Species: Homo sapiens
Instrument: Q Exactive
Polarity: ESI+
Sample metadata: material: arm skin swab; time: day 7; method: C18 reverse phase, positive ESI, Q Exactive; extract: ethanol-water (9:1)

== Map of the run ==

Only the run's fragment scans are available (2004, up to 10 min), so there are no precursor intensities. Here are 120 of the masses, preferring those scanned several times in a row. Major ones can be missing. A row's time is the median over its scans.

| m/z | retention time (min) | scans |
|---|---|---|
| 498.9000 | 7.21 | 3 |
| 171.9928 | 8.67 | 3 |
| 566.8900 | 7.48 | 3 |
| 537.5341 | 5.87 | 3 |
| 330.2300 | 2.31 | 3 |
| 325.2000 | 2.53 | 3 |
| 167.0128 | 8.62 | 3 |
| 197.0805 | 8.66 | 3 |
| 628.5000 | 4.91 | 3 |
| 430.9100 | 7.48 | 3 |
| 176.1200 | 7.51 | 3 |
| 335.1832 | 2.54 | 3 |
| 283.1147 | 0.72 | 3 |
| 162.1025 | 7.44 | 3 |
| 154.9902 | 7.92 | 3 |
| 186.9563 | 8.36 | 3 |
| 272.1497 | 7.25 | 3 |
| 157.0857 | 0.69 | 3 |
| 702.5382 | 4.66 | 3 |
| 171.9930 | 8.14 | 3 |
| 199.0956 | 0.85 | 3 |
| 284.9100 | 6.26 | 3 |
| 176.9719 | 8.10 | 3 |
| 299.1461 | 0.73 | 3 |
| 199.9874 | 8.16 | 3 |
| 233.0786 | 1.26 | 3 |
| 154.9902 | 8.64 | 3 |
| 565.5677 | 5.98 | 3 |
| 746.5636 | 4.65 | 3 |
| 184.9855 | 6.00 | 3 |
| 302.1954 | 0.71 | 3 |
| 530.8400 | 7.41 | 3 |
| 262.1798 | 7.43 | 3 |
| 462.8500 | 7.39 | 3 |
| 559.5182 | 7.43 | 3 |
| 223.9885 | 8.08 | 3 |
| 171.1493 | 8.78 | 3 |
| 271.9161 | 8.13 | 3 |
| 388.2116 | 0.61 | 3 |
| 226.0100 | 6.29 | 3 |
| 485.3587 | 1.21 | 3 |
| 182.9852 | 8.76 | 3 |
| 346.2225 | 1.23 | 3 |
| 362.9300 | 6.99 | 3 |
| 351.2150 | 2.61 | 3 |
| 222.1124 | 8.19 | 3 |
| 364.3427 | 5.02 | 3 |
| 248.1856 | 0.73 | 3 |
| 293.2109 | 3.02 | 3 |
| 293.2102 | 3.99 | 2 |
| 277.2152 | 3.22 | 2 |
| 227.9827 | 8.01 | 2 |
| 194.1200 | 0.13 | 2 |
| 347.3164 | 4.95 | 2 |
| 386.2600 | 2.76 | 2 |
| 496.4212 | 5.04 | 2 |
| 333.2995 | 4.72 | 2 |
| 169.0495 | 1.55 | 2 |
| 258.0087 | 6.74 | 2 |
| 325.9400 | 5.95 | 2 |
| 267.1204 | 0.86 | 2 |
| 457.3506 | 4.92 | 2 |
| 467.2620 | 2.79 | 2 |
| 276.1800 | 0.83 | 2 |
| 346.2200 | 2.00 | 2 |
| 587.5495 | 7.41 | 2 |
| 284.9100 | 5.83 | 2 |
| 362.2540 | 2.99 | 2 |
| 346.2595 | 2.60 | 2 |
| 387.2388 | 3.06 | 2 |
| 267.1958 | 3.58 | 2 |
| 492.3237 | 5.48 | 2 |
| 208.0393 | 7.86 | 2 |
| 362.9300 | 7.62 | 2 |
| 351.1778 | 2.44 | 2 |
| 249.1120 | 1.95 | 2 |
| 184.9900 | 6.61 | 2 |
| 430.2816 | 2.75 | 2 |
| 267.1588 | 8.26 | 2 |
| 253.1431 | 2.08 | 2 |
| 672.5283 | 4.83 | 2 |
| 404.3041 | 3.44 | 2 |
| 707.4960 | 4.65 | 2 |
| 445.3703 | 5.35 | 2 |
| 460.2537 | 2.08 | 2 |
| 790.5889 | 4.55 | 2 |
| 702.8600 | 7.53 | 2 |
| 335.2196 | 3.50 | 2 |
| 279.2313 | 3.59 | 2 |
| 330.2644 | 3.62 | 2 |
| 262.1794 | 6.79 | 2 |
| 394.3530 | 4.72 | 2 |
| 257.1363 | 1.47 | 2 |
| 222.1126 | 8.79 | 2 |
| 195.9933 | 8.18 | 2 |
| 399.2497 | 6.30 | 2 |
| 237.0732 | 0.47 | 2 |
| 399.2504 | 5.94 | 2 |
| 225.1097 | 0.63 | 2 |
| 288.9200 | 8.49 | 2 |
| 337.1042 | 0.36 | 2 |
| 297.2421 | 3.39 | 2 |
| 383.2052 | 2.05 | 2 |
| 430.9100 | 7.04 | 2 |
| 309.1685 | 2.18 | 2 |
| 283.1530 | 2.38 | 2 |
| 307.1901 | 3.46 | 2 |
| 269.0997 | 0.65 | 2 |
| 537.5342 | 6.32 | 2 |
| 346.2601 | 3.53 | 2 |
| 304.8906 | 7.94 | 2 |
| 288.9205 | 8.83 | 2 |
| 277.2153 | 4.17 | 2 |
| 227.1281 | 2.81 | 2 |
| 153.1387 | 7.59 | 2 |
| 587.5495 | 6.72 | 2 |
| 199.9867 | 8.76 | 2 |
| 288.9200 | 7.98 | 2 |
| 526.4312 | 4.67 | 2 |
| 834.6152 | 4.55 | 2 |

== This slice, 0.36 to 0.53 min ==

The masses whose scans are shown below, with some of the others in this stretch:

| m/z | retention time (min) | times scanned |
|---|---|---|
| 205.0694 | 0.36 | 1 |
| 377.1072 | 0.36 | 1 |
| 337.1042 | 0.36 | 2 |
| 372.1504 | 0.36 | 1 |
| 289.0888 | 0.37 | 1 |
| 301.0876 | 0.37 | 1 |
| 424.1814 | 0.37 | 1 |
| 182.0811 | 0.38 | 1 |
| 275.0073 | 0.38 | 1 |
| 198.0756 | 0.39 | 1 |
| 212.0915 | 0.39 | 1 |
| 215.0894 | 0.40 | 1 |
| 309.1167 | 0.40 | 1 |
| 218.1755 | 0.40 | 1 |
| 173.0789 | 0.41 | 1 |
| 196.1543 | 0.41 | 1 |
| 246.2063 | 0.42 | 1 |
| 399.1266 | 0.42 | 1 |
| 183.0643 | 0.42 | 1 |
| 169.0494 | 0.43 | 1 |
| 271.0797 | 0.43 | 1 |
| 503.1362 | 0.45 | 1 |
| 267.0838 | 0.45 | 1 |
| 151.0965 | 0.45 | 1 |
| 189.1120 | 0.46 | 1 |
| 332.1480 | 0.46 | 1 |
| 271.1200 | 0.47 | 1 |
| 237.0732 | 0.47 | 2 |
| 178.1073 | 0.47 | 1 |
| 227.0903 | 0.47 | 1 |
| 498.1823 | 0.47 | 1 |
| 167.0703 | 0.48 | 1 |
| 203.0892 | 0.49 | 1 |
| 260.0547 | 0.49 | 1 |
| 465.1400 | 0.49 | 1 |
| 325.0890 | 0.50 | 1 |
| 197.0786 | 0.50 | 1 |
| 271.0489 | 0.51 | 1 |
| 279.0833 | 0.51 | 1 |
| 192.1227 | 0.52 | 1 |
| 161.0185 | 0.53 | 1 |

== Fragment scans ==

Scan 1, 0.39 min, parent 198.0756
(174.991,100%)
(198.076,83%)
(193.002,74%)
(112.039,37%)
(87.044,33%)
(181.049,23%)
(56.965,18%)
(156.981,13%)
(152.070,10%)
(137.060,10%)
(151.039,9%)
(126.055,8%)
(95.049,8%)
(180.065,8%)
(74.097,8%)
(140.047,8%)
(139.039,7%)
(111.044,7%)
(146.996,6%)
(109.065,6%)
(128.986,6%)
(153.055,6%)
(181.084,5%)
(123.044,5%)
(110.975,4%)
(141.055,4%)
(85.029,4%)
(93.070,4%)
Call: Likely calcium adduct ion: CaC3H16N3O4+.

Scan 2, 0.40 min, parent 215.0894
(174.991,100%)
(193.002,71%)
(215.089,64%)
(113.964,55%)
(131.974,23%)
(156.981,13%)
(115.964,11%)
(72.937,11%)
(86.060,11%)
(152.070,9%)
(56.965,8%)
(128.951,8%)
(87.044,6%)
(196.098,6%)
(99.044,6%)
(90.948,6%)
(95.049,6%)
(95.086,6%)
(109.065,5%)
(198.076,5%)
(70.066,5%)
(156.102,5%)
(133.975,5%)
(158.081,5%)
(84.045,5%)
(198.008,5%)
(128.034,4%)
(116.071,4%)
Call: Low-mass fragments fit 87.044 C4H7O2+, 86.060 C4H8NO+, 70.066 C4H8N+.

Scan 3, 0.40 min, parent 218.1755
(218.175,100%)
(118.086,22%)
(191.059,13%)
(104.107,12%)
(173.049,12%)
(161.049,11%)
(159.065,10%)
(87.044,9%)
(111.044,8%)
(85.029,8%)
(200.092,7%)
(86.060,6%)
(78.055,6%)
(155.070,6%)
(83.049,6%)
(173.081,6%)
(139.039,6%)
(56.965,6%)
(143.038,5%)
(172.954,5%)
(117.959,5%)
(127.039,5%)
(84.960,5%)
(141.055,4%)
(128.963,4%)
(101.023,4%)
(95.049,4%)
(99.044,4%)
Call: Best ion formula, uncertain: C11H24NO3+.

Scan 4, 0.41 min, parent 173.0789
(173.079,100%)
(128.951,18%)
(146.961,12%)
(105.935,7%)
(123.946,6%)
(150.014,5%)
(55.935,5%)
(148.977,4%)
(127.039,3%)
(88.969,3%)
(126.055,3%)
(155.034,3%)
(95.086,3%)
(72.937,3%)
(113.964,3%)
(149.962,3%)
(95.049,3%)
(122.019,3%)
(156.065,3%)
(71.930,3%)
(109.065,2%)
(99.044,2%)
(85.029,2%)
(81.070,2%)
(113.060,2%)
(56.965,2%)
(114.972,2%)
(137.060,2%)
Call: Best ion formula, uncertain: C6H14NaO4+. A better scan would help confirm this.

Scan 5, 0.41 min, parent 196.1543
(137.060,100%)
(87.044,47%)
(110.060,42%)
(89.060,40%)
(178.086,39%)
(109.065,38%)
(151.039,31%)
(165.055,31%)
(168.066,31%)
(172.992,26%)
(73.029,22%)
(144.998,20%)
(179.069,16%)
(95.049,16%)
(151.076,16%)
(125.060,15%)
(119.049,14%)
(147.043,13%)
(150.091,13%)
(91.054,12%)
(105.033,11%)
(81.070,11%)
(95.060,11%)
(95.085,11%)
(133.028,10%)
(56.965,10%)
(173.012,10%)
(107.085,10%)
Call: Ion formula C8H22NO4+; adduct and structure open. A better scan would help confirm this. Much of the strong signal is not assigned to this ion.

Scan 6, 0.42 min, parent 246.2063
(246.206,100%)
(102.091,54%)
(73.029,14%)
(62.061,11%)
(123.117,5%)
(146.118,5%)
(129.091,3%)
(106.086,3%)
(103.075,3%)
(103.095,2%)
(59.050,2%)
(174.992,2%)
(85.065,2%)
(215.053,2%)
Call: Likely CC1(C)CC(OCCO)CC(C)(C)N1CCO (C13H27NO3, [M+H]+).
Fragment ions:
- 59.050 C3H7O+
- 62.061 C2H8NO+
- 73.029 C3H5O2+
- 102.091 C5H12NO+
- 103.075 C5H11O2+
- 106.086 C4H12NO2+
- 123.117 C9H15+
- 129.091 C7H13O2+
- 146.118 C7H16NO2+
- 246.206 precursor
Ranked candidates for C13H27NO3 [M+H]+:
- 0.71 CC1(C)CC(OCCO)CC(C)(C)N1CCO
- 0.03 1,3-bis(2-hydroxyethyl)-2,2,6,6-tetramethylpiperidin-4-ol, CC1(C)CC(O)C(CCO)C(C)(C)N1CCO
- 0.26 something else

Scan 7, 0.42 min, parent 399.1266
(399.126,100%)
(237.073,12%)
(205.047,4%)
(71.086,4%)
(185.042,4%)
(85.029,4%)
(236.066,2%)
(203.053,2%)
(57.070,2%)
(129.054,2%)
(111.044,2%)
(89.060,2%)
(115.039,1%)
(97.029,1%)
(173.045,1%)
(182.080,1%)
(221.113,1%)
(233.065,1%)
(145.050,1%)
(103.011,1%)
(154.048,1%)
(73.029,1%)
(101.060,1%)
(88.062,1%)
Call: Ion C16H24NaO10+, likely [M+Na]+ of C16H24O10; structure open.
Fragment ions:
- 57.070 C4H9+
- 71.086 C5H11+
- 73.029 C3H5O2+
- 85.029 C4H5O2+
- 89.060 C4H9O2+
- 97.029 C5H5O2+
- 101.060 C5H9O2+
- 111.044 C6H7O2+
- 115.039 C5H7O3+
- 129.054 C6H9O3+
- 145.050 C6H9O4+
- 173.045 C7H9O5+
- 185.042 C6H10NaO5+
- 203.053 C6H12NaO6+
- 205.047 C9H10NaO4+
- 236.066 C10H13NaO5+•
- 237.073 C10H14NaO5+
- 399.126 precursor

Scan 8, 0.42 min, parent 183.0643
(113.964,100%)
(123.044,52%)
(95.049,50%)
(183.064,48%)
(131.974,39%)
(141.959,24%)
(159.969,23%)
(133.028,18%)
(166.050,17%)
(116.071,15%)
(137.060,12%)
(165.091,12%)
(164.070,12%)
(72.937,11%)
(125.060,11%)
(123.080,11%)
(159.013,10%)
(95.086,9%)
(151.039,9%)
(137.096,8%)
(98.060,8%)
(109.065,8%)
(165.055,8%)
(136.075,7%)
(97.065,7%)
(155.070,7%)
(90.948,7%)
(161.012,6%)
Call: Ion formula C9H11O4+; adduct and structure open. A better scan would help confirm this. Much of the strong signal is not assigned to this ion.

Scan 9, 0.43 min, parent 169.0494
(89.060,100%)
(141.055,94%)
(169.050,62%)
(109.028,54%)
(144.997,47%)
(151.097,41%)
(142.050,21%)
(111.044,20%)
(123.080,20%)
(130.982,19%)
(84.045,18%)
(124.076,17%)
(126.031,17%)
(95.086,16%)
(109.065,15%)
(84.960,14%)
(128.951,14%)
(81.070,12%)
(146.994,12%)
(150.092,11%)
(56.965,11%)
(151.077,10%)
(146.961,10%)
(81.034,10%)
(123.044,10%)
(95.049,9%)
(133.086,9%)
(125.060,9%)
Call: Ion C8H9O4+, likely [M+H]+ of C8H8O4; structure open.

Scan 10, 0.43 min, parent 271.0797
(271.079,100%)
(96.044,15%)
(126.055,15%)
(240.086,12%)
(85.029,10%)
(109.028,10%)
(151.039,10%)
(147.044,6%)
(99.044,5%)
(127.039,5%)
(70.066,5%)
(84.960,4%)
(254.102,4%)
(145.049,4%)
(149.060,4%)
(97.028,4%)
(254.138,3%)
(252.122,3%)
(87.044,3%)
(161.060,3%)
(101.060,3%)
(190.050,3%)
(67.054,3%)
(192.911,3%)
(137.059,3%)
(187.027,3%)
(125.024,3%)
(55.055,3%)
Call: Mass differences fit C6H10O5 to 109.028. Low-mass fragments fit 101.060 C5H9O2+, 87.044 C4H7O2+, 85.029 C4H5O2+, 70.066 C4H8N+, 67.054 C5H7+, 55.055 C4H7+.

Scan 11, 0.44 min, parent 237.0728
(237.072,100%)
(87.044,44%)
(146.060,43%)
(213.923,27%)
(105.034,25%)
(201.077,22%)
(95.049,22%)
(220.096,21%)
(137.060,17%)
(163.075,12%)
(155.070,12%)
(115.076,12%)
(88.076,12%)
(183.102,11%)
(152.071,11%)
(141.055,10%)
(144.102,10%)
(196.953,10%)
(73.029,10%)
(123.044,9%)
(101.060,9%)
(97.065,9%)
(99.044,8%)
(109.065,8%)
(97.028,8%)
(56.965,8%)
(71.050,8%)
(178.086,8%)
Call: Low-mass fragments fit 87.044 C4H7O2+, 73.029 C3H5O2+, 71.050 C4H7O+.

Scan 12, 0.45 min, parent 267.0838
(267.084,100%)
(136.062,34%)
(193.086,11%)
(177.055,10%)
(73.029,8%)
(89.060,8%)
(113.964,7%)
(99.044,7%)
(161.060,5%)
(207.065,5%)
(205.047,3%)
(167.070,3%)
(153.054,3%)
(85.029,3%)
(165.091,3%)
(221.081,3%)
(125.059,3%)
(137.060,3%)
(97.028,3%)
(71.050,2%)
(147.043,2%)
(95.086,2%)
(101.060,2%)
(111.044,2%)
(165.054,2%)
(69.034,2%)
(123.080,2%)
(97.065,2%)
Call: Best ion formula, uncertain: C11H16NaO6+.
Fragment ions:
- 69.034 C4H5O+
- 71.050 C4H7O+
- 73.029 C3H5O2+
- 85.029 C4H5O2+
- 89.060 C4H9O2+
- 95.086 C7H11+
- 97.028 C5H5O2+
- 97.065 C6H9O+
- 99.044 C5H7O2+
- 101.060 C5H9O2+
- 111.044 C6H7O2+
- 123.080 C8H11O+
- 125.059 C7H9O2+
- 137.060 C8H9O2+
- 147.043 C9H7O2+
- 153.054 C8H9O3+
- 161.060 C10H9O2+
- 165.054 C9H9O3+
- 165.091 C10H13O2+
- 167.070 C9H11O3+
- 177.055 C10H9O3+
- 193.086 C11H13O3+
- 205.047 C9H10NaO4+
- 207.065 C11H11O4+
- 267.084 precursor

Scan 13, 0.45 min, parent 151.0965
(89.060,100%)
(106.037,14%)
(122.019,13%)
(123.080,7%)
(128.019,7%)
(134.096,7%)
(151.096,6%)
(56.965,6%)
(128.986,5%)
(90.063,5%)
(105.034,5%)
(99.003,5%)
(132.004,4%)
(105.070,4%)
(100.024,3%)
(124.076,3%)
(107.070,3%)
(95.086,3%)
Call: Ion C6H15O4+, likely [M+H]+ of C6H14O4; structure open. A better scan would help confirm this.
Fragment ions:
- 89.060 C4H9O2+
- 151.096 precursor
Ranked candidates for C6H14O4 [M+H]+:
- 0.42 Triethylene glycol, OCCOCCOCCO
- 0.03 1-[2-(2-hydroxyethoxy)ethoxy]ethanol, CC(O)OCCOCCO
- 0.55 something else

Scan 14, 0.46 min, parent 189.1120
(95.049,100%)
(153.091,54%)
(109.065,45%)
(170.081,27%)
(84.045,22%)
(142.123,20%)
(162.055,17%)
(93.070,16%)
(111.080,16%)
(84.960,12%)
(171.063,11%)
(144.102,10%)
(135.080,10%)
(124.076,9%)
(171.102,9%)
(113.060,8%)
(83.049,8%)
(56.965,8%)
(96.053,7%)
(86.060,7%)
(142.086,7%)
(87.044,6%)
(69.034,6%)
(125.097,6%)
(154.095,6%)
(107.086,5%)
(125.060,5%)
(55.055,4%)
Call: Ion C9H17O4+, likely [M+H]+ of C9H16O4; structure open.
Fragment ions:
- 55.055 C4H7+
- 69.034 C4H5O+
- 83.049 C5H7O+
- 87.044 C4H7O2+
- 93.070 C7H9+
- 95.049 C6H7O+
- 107.086 C8H11+
- 109.065 C7H9O+
- 111.080 C7H11O+
- 113.060 C6H9O2+
- 125.060 C7H9O2+
- 125.097 C8H13O+
- 135.080 C9H11O+
- 153.091 C9H13O2+
- 171.102 C9H15O3+

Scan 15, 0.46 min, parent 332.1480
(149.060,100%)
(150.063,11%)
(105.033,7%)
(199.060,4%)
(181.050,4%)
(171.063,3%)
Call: [M+NH4]+ of C18H18O5; best candidate, uncertain: Diethylene glycol dibenzoate, O=C(OCCOCCOC(=O)c1ccccc1)c1ccccc1.
Fragment ions:
- 105.033 C7H5O+
- 149.060 C9H9O2+
Ranked candidates for C18H18O5 [M+NH4]+:
- 0.69 Diethylene glycol dibenzoate, O=C(OCCOCCOC(=O)c1ccccc1)c1ccccc1
- 0.31 something else

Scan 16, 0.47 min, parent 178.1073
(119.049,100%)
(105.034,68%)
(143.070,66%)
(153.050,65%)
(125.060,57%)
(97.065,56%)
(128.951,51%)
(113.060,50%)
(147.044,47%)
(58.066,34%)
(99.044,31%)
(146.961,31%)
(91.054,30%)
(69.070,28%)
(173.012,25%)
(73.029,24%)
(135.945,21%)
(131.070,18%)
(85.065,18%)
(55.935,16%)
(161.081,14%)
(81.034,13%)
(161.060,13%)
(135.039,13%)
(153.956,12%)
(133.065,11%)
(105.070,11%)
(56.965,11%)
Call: Ion formula C7H16NO4+; adduct and structure open.

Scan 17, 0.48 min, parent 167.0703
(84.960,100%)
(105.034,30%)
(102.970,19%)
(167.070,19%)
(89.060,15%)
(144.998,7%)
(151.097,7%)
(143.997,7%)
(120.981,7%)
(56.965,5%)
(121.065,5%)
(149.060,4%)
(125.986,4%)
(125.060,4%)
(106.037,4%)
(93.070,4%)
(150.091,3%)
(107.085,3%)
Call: Ion C9H11O3+, likely [M+H]+ of C9H10O3; structure open. Much of the strong signal is not assigned to this ion.

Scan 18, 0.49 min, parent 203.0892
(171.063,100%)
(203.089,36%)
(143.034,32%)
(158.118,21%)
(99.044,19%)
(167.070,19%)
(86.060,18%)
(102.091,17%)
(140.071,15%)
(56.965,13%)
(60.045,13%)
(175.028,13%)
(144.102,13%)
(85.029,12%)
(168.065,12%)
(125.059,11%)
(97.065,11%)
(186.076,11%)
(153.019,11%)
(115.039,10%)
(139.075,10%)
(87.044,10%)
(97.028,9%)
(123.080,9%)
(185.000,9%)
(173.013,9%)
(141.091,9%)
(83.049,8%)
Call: Ion formula C7H16NaO5+; adduct and structure open. A better scan would help confirm this.

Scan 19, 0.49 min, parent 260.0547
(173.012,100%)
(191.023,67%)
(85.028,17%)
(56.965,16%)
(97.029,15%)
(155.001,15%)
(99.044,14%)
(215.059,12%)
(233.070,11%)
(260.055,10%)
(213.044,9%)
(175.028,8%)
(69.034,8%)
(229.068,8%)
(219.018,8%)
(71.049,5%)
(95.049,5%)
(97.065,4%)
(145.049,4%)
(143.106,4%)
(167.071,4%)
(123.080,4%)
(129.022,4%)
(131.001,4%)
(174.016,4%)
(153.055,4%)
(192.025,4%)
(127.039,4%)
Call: Low-mass fragments fit 85.028 C4H5O2+, 69.034 C4H5O+.

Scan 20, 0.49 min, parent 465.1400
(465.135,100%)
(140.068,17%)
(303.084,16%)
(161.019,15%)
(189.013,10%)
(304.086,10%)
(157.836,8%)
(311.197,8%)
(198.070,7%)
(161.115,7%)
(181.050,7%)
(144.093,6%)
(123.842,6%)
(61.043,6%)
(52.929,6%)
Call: Best ion formula, uncertain: C20H26NaO11+. A better scan would help confirm this.

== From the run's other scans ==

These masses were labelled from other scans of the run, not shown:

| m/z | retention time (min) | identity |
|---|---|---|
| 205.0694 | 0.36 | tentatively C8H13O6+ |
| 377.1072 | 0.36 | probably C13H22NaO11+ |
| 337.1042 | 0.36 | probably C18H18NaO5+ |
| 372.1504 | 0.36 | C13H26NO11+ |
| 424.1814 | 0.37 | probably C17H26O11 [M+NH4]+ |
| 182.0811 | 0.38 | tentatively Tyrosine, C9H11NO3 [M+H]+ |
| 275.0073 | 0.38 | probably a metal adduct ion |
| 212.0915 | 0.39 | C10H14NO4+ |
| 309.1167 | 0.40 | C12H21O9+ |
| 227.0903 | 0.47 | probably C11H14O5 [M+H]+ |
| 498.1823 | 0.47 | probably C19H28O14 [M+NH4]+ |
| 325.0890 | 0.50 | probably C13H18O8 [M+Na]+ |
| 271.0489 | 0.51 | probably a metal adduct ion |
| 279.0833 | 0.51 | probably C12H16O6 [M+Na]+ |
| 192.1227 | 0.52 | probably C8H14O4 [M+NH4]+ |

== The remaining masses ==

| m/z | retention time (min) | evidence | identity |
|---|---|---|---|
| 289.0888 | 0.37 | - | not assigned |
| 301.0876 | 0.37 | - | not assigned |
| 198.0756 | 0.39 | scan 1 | probably a calcium adduct ion |
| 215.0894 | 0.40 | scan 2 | not assigned |
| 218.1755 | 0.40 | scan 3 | tentatively C11H24NO3+ |
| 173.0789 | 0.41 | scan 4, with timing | probably [M+Na]+ of the molecule that gives 151.0965 (C6H14O4) |
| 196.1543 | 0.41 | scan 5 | probably C8H22NO4+ (the spectrum may be mixed) |
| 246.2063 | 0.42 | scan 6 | likely CC1(C)CC(OCCO)CC(C)(C)N1CCO, C13H27NO3 [M+H]+, usually a lab contaminant |
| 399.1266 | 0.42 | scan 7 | probably C16H24O10 [M+Na]+ |
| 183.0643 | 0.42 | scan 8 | probably C9H11O4+ (the spectrum may be mixed) |
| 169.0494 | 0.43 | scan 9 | probably C8H8O4 [M+H]+ |
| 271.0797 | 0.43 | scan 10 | not assigned |
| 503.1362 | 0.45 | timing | probably [M+Na]+ of the molecule that gives 498.1823 (C19H28O14) |
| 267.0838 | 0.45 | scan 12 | tentatively C11H16NaO6+ |
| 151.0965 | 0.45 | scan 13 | probably C6H14O4 [M+H]+ |
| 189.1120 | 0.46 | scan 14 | probably C9H16O4 [M+H]+ |
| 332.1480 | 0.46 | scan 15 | tentatively Diethylene glycol dibenzoate, C18H18O5 [M+NH4]+, usually a lab contaminant |
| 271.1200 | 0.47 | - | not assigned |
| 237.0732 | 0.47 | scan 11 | not assigned |
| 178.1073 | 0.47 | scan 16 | probably C7H16NO4+ |
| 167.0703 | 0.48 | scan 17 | probably C9H10O3 [M+H]+ (the spectrum may be mixed) |
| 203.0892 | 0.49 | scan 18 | probably C7H16NaO5+ |
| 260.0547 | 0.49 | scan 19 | not assigned |
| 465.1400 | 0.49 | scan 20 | tentatively C20H26NaO11+ |
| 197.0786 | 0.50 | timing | probably [M+Na]+ of the molecule that gives 192.1227 (C8H14O4) |
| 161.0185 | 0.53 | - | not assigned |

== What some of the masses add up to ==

- At 0.45 min, 2 masses probably come from one molecule, C6H14O4: 151.0965 [M+H]+ and 173.0789 [M+Na]+.
- At 0.47 min, 2 masses probably come from one molecule, C19H28O14: 498.1823 [M+NH4]+ and 503.1362 [M+Na]+.
- At 0.52 min, 2 masses probably come from one molecule, C8H14O4: 192.1227 [M+NH4]+ and 197.0786 [M+Na]+.